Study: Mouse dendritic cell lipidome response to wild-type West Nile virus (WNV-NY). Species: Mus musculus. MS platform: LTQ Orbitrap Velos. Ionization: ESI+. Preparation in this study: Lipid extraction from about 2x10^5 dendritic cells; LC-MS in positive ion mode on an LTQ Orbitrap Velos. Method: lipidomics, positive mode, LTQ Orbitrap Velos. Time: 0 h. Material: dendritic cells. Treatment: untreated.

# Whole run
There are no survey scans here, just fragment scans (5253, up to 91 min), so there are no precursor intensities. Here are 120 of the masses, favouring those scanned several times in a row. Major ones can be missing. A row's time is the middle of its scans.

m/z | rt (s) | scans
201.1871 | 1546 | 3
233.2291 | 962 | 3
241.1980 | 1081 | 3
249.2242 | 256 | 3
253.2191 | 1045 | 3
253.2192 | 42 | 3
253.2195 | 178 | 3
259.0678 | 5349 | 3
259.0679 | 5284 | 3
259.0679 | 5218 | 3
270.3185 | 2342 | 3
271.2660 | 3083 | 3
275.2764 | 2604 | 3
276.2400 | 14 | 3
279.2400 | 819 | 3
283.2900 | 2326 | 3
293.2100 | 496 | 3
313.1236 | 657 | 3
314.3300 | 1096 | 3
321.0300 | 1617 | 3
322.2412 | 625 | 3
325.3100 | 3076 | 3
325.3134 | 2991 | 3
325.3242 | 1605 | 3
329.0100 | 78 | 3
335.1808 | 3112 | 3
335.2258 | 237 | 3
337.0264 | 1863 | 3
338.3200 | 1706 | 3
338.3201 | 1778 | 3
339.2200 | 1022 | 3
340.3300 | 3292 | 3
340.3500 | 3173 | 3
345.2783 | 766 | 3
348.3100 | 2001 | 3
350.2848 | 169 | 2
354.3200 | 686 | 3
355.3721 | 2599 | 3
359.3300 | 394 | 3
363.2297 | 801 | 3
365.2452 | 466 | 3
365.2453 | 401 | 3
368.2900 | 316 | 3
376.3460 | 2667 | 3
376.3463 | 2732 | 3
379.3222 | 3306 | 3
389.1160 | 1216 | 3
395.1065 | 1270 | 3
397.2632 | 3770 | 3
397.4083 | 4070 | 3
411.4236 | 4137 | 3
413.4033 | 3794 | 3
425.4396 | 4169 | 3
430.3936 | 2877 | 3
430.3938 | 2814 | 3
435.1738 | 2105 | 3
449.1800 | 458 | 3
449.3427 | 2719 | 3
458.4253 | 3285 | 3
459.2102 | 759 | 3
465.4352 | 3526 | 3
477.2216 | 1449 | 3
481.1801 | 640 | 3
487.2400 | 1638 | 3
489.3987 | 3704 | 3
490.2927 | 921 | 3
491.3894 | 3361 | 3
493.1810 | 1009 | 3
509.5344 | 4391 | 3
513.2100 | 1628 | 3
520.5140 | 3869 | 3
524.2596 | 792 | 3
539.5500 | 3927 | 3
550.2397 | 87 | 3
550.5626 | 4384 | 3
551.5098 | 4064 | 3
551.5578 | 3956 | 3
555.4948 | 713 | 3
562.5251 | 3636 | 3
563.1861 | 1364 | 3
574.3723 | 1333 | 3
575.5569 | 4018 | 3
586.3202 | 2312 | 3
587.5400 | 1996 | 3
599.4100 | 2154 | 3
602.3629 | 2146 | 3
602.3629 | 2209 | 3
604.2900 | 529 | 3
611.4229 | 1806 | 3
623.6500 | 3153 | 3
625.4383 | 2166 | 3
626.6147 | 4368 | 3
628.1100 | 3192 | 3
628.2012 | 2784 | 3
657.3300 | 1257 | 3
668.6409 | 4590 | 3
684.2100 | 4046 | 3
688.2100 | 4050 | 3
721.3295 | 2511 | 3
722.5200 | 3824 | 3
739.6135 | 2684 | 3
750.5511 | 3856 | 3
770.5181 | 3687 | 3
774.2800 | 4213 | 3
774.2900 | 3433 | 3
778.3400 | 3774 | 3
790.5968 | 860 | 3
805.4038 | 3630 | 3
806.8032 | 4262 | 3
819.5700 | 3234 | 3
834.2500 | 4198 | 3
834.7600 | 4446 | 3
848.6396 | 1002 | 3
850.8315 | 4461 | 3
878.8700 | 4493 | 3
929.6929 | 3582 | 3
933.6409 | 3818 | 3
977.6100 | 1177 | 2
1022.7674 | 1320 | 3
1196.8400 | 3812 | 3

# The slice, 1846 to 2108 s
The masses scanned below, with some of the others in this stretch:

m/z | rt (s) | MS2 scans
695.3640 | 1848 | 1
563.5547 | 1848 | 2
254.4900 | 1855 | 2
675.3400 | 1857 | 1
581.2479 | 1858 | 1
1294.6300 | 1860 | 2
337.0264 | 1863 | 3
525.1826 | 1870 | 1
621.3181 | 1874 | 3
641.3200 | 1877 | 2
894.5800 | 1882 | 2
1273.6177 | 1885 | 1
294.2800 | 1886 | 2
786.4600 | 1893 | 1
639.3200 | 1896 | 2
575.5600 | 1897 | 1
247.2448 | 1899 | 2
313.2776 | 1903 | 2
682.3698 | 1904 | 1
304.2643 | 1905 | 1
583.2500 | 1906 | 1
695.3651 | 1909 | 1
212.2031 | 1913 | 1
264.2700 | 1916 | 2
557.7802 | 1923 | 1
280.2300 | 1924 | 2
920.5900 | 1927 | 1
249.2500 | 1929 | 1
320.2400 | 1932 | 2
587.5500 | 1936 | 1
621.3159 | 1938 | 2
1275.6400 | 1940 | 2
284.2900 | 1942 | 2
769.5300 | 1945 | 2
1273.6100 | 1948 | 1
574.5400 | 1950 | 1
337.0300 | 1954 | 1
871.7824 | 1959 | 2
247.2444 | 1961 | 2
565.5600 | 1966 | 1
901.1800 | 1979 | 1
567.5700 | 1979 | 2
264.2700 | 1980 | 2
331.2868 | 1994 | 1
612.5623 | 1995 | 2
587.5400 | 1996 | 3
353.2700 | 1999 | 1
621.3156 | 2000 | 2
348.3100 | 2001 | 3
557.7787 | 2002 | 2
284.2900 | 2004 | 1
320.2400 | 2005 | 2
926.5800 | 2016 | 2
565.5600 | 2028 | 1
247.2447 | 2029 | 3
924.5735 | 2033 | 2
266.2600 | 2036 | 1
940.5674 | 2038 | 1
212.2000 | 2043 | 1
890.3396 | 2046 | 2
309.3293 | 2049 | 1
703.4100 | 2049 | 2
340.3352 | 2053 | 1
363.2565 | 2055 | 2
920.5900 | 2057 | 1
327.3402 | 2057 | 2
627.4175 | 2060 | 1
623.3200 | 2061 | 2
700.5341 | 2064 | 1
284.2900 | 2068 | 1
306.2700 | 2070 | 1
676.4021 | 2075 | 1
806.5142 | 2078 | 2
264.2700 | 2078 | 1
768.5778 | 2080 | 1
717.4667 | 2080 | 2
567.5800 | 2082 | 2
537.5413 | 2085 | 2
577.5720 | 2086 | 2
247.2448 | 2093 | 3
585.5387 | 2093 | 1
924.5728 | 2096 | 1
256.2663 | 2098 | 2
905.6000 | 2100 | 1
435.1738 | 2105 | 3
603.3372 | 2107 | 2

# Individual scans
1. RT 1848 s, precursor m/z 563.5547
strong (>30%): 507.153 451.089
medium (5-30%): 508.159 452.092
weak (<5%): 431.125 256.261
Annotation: Tentative composition C36H71N2O2+. Another ion of the same compound would help confirm this. Some main peaks are unassigned, so the spectrum may be mixed.

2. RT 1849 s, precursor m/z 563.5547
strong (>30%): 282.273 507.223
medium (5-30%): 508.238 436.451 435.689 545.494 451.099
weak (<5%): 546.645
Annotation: Tentative composition C36H71N2O2+. Another ion of the same compound would help confirm this. Some main peaks are unassigned, so the spectrum may be mixed.

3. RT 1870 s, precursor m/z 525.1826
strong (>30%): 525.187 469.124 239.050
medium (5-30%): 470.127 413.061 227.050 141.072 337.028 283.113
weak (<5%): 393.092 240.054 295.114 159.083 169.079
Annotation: Fragments with one fitting formula: 141.072 C11H9+. Tentative formulas, best first: C32H26N2NaO4+, score 0.46; C26H29N4O6S+, score 0.12. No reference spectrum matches.

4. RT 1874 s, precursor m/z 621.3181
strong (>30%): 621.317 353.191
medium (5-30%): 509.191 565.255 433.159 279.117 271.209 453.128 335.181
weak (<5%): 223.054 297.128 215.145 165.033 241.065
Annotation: C33H51O7P2+; most likely C33H50O7P2 as [M+H]+. No structure assigned.
Chance of each structure for C33H50O7P2 [M+H]+:
  0.08 CC(C)(C)c1ccc(OP2(=O)OCC3(CO2)COP(=O)(c2ccc(C(C)(C)C)cc2C(C)(C)C)OC3)c(C(C)(C)C)c1 (in silico)
  0.08 CC(C)(C)c1ccc(OP2OCC3(CO2)COP(=O)(Oc2ccc(C(C)(C)C)cc2C(C)(C)C)OC3)c(C(C)(C)C)c1
  0.84 other
Peaks:
  m/z 165.033 C5H10O4P+
  m/z 215.145 C15H19O+
  m/z 223.054 C11H12O3P+
  m/z 241.065 C11H14O4P+
  m/z 271.209 C19H27O+
  m/z 353.191 C19H30O4P+
  m/z 433.159 C19H31O7P2+
  m/z 453.128 C21H27O7P2+
  m/z 509.191 C25H35O7P2+
  m/z 565.255 C29H43O7P2+ (loss of C4H8)
  m/z 621.317 C33H51O7P2+ (precursor)

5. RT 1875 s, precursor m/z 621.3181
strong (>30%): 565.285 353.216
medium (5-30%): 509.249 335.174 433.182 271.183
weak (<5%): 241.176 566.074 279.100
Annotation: Tentative composition C33H51O7P2+. A better scan would help confirm this.

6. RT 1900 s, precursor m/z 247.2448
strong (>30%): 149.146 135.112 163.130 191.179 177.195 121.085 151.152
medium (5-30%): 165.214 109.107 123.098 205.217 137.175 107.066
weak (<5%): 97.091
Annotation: The ion is C18H31+. A better scan would help confirm this. Some main peaks are unassigned, so the spectrum may be mixed.

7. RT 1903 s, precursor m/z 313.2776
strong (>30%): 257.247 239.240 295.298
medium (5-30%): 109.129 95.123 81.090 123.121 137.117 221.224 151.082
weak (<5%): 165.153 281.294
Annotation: The ion is C19H37O3+. A better scan would help confirm this.

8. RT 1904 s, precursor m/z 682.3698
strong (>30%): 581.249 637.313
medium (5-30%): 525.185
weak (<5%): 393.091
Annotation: Mass differences fit C2H7N to 637.313. Tentative formulas, best first: C31H56NO15+, score 0.32. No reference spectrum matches.

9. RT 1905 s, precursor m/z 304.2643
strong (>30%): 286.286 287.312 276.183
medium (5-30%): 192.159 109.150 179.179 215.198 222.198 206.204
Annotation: The ion is C18H35NNaO+. Another ion of the same compound would help confirm this.

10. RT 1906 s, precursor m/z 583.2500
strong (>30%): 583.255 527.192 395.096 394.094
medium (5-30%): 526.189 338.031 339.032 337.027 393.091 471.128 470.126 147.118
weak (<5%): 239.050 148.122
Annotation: Mass differences fit C4H8 to 527.192. Fragments with one fitting formula: 147.118 C11H15+. No formula scored well. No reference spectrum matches.

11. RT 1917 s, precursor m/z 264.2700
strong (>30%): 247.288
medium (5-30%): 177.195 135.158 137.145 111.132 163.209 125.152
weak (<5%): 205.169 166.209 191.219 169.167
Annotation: Tentative composition C18H34N+. A better scan would help confirm this. Some main peaks are unassigned, so the spectrum may be mixed.

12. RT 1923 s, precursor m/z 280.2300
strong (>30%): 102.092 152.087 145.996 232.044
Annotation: Tentative composition C17H30NO2+.

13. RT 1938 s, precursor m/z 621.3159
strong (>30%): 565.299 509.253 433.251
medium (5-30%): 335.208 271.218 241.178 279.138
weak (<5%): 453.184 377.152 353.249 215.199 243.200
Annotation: The ion is C33H51O7P2+. A better scan would help confirm this.

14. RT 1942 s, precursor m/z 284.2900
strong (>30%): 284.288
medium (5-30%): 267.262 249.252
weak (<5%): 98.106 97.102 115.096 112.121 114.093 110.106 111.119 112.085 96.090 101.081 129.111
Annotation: Mass differences fit H2O + NH3 to 249.252. No formula scored well. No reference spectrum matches.

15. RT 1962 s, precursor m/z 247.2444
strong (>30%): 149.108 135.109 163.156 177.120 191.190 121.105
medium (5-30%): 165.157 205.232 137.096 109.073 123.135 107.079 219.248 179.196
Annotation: The ion is C18H31+. A better scan would help confirm this. Some main peaks are unassigned, so the spectrum may be mixed.

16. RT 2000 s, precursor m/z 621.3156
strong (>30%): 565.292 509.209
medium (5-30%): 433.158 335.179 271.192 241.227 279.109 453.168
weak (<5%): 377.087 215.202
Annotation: C33H51O7P2+; most likely C33H50O7P2 as [M+H]+. No structure assigned. A better scan would help confirm this.
Chance of each structure for C33H50O7P2 [M+H]+:
  0.29 CC(C)(C)c1ccc(OP2OCC3(CO2)COP(=O)(Oc2ccc(C(C)(C)C)cc2C(C)(C)C)OC3)c(C(C)(C)C)c1
  0.03 CC(C)(C)c1ccc(OP2(=O)OCC3(CO2)COP(=O)(c2ccc(C(C)(C)C)cc2C(C)(C)C)OC3)c(C(C)(C)C)c1 (in silico)
  0.68 other
Peaks:
  m/z 271.192 C15H27O4+
  m/z 433.158 C19H31O7P2+
  m/z 565.292 C30H47O6P2+ (loss of C3H4O)

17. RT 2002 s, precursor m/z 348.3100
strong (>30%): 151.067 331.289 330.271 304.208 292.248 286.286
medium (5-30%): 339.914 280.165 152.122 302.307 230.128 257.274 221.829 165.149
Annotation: Mass differences fit CH2O2 to 302.307, C4H8 to 292.248. No formula scored well. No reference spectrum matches.

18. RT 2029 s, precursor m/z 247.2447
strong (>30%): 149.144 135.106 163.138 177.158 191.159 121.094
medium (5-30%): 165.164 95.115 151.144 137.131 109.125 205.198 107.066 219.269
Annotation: The ion is C18H31+. A better scan would help confirm this. Some main peaks are unassigned, so the spectrum may be mixed.

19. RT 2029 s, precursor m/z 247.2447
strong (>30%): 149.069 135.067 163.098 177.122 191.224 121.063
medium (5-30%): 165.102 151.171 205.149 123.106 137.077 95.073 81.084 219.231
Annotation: The ion is C18H31+. A better scan would help confirm this. Some main peaks are unassigned, so the spectrum may be mixed.

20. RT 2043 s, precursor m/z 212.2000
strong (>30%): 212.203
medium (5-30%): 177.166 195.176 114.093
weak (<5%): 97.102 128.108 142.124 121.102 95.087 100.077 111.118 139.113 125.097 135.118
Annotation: C13H26NO+; most likely C13H25NO as [M+H]+. No structure assigned.
Peaks:
  m/z 95.087 C7H11+
  m/z 97.102 C7H13+
  m/z 100.077 C5H10NO+
  m/z 111.118 C8H15+
  m/z 114.093 C6H12NO+ (loss of C7H14)
  m/z 125.097 C8H13O+ (loss of C5H13N)
  m/z 128.108 C7H14NO+ (loss of C6H12)
  m/z 135.118 C10H15+
  m/z 139.113 C9H15O+ (loss of C4H11N)
  m/z 142.124 C8H16NO+ (loss of C5H10)
  m/z 177.166 C13H21+ (loss of H2O + NH3)
  m/z 195.176 C13H23O+ (loss of NH3)
  m/z 212.203 C13H26NO+ (precursor)

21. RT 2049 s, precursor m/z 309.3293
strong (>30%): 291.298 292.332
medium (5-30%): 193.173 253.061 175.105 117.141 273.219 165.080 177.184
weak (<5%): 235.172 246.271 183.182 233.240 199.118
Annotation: Tentative composition C20H41N2+.

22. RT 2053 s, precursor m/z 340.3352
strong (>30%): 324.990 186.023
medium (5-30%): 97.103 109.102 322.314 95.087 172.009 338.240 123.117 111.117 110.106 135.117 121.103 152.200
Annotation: Fragments with one fitting formula: 121.103 C9H13+, 111.117 C8H15+, 109.102 C8H13+, 97.103 C7H13+, 95.087 C7H11+. No formula scored well. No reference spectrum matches.

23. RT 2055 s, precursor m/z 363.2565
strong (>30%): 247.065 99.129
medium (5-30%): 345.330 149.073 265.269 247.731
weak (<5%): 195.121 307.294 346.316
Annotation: The ion is C22H35O4+. A better scan would help confirm this. Some main peaks are unassigned, so the spectrum may be mixed.

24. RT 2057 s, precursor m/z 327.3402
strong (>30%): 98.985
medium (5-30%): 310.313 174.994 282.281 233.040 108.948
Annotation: C20H43N2O+; most likely C20H42N2O as [M+H]+. No structure assigned.

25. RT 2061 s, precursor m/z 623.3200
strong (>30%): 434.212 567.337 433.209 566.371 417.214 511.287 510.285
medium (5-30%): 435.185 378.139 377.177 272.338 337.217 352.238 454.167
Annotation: Tentative composition C33H51O7P2+. What was isolated is the M+2 isotope of that ion.

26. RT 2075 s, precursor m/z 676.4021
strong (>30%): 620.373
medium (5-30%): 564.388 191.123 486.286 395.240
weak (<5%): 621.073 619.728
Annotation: Tentative formulas, best first: C37H59NO8P+, score 0.17. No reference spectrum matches.

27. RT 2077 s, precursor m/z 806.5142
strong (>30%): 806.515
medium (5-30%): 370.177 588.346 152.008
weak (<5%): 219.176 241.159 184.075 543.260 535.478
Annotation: Tentatively CC(C)Cc1cc(Cn2c(=O)n(Cc3cc(CC(C)C)c(O)c(C(C)(C)C)c3)c(=O)n(Cc3cc(CC(C)C)c(O)c(C(C)(C)C)c3)c2=O)cc(C(C)(C)C)c1O or a related isomer (C48H69N3O6, [M+Na]+). Likely class: Benzene and substituted derivatives.
Peaks:
  m/z 152.008 C3H3N3NaO3+
  m/z 219.176 C15H23O+
  m/z 806.515 C48H69N3NaO6+ (precursor)

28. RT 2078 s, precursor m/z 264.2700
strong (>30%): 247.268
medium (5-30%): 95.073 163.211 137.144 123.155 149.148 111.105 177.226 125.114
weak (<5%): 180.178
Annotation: Tentative composition C18H34N+. Another ion of the same compound would help confirm this. Some main peaks are unassigned, so the spectrum may be mixed.

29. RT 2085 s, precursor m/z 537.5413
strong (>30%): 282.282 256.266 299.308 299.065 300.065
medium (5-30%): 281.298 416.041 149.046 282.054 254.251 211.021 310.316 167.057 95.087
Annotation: Tentative composition C34H69N2O2+. The call may need more than this one scan.
Chance of each structure for C34H68N2O2 [M+H]+:
  0.36 N-[2-(hexadecanoylamino)ethyl]hexadecanamide, CCCCCCCCCCCCCCCC(=O)NCCNC(=O)CCCCCCCCCCCCCCC
  0.64 other
Peaks:
  m/z 95.087 C7H11+
  m/z 254.251 C16H32NO+
  m/z 256.266 C16H34NO+
  m/z 281.298 C18H37N2+
  m/z 282.282 C18H36NO+
  m/z 299.308 C18H39N2O+
  m/z 310.316 C20H40NO+

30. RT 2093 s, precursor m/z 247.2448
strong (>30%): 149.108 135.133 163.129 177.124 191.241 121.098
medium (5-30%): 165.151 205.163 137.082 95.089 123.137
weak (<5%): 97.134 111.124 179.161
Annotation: The ion is C18H31+. A better scan would help confirm this. Some main peaks are unassigned, so the spectrum may be mixed.

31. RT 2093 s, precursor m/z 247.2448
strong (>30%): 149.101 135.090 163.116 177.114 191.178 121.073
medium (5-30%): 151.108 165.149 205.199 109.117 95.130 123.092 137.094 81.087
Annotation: The ion is C18H31+. A better scan would help confirm this. Some main peaks are unassigned, so the spectrum may be mixed.

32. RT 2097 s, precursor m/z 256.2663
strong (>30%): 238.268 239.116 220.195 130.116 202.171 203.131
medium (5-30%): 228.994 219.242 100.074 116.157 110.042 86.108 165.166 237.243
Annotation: Tentative composition C16H34NO+. A better scan would help confirm this. Some main peaks are unassigned, so the spectrum may be mixed.

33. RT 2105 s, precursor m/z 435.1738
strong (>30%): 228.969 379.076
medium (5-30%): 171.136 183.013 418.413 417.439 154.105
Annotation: Tentative composition C19H33O7P2+. A better scan would help confirm this.

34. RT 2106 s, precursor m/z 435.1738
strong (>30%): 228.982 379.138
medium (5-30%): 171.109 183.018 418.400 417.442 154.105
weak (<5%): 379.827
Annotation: C19H33O7P2+; most likely C19H32O7P2 as [M+H]+. No structure assigned. A better scan would help confirm this.
Chance of each structure for C19H32O7P2 [M+H]+:
  0.13 CC(C)(C)c1ccc(OP2OCC(CO)(COP(O)O)CO2)c(C(C)(C)C)c1 (in silico)
  0.87 other
Peaks:
  m/z 228.982 C8H7O4P2+

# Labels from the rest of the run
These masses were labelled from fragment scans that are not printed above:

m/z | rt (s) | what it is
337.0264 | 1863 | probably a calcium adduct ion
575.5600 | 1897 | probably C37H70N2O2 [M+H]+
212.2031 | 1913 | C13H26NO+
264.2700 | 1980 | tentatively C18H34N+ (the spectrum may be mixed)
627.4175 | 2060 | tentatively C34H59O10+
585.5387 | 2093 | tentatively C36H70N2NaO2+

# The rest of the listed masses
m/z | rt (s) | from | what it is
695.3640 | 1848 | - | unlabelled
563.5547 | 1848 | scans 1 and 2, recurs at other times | tentatively C36H71N2O2+ (the spectrum may be mixed) (perhaps background, or a peak's tail)
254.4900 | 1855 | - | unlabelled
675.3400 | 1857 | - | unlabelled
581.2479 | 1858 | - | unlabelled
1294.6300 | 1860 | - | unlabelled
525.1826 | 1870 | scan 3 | unlabelled
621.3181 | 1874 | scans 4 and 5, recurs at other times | probably C33H50O7P2 [M+H]+ (perhaps background, or a peak's tail)
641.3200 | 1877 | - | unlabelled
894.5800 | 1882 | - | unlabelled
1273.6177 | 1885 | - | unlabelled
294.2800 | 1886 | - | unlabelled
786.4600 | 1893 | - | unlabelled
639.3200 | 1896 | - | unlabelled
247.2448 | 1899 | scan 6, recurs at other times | probably C18H31+ (the spectrum may be mixed) (perhaps background, or a peak's tail)
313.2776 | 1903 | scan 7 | probably C19H37O3+
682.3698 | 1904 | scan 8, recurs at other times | unlabelled (perhaps background, or a peak's tail)
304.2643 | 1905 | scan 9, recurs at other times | probably C18H35NNaO+ (perhaps background, or a peak's tail)
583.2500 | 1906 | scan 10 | unlabelled
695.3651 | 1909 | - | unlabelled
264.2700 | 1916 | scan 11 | tentatively C18H34N+ (the spectrum may be mixed)
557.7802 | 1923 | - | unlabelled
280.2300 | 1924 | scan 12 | tentatively C17H30NO2+
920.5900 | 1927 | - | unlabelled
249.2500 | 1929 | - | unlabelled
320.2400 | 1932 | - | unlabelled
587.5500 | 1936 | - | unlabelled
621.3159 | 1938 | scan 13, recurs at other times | probably C33H51O7P2+ (perhaps background, or a peak's tail)
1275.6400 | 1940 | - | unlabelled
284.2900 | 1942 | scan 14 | unlabelled
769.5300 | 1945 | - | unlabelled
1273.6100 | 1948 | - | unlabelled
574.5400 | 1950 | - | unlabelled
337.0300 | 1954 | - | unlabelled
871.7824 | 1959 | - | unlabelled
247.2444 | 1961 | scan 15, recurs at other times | probably C18H31+ (the spectrum may be mixed) (perhaps background, or a peak's tail)
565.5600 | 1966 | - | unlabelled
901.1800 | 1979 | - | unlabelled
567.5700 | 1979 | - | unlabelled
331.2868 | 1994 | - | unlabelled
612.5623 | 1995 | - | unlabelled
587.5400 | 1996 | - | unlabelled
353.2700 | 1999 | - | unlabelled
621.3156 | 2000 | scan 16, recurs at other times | probably C33H50O7P2 [M+H]+ (perhaps background, or a peak's tail)
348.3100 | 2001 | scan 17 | unlabelled
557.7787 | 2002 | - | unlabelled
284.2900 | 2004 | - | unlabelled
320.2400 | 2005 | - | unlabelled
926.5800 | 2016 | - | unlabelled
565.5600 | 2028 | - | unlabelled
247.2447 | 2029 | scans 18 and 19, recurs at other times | probably C18H31+ (the spectrum may be mixed) (perhaps background, or a peak's tail)
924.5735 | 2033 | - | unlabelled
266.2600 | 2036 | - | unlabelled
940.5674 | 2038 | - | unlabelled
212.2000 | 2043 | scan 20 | probably C13H25NO [M+H]+
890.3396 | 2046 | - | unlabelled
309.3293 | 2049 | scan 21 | tentatively C20H41N2+
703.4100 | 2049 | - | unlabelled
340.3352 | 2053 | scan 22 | unlabelled
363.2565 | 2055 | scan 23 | probably C22H35O4+ (the spectrum may be mixed)
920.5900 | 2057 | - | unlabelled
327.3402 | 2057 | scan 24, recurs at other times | probably C20H42N2O [M+H]+ (perhaps background, or a peak's tail)
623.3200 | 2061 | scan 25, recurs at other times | perhaps an isotope peak of C33H51O7P2+ (perhaps background, or a peak's tail)
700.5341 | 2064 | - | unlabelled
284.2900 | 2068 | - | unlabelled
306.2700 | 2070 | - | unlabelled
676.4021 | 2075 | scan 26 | unlabelled
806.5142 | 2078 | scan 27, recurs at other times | tentatively CC(C)Cc1cc(Cn2c(=O)n(Cc3cc(CC(C)C)c(O)c(C(C)(C)C)c3)c(=O)n(Cc3cc(CC(C)C)c(O)c(C(C)(C)C)c3)c2=O)cc(C(C)(C)C)c1O or an isomer, C48H69N3O6 [M+Na]+, usually a lab contaminant (perhaps background, or a peak's tail)
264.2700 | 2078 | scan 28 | tentatively C18H34N+ (the spectrum may be mixed)
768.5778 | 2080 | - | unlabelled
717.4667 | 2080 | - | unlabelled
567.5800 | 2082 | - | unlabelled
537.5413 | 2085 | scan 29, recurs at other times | tentatively C34H69N2O2+ (perhaps background, or a peak's tail)
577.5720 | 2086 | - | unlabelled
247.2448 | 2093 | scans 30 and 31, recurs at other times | probably C18H31+ (the spectrum may be mixed) (perhaps background, or a peak's tail)
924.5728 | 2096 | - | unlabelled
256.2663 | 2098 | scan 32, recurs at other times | tentatively C16H34NO+ (the spectrum may be mixed) (perhaps background, or a peak's tail)
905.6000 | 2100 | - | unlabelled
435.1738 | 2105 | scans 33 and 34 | probably C19H32O7P2 [M+H]+
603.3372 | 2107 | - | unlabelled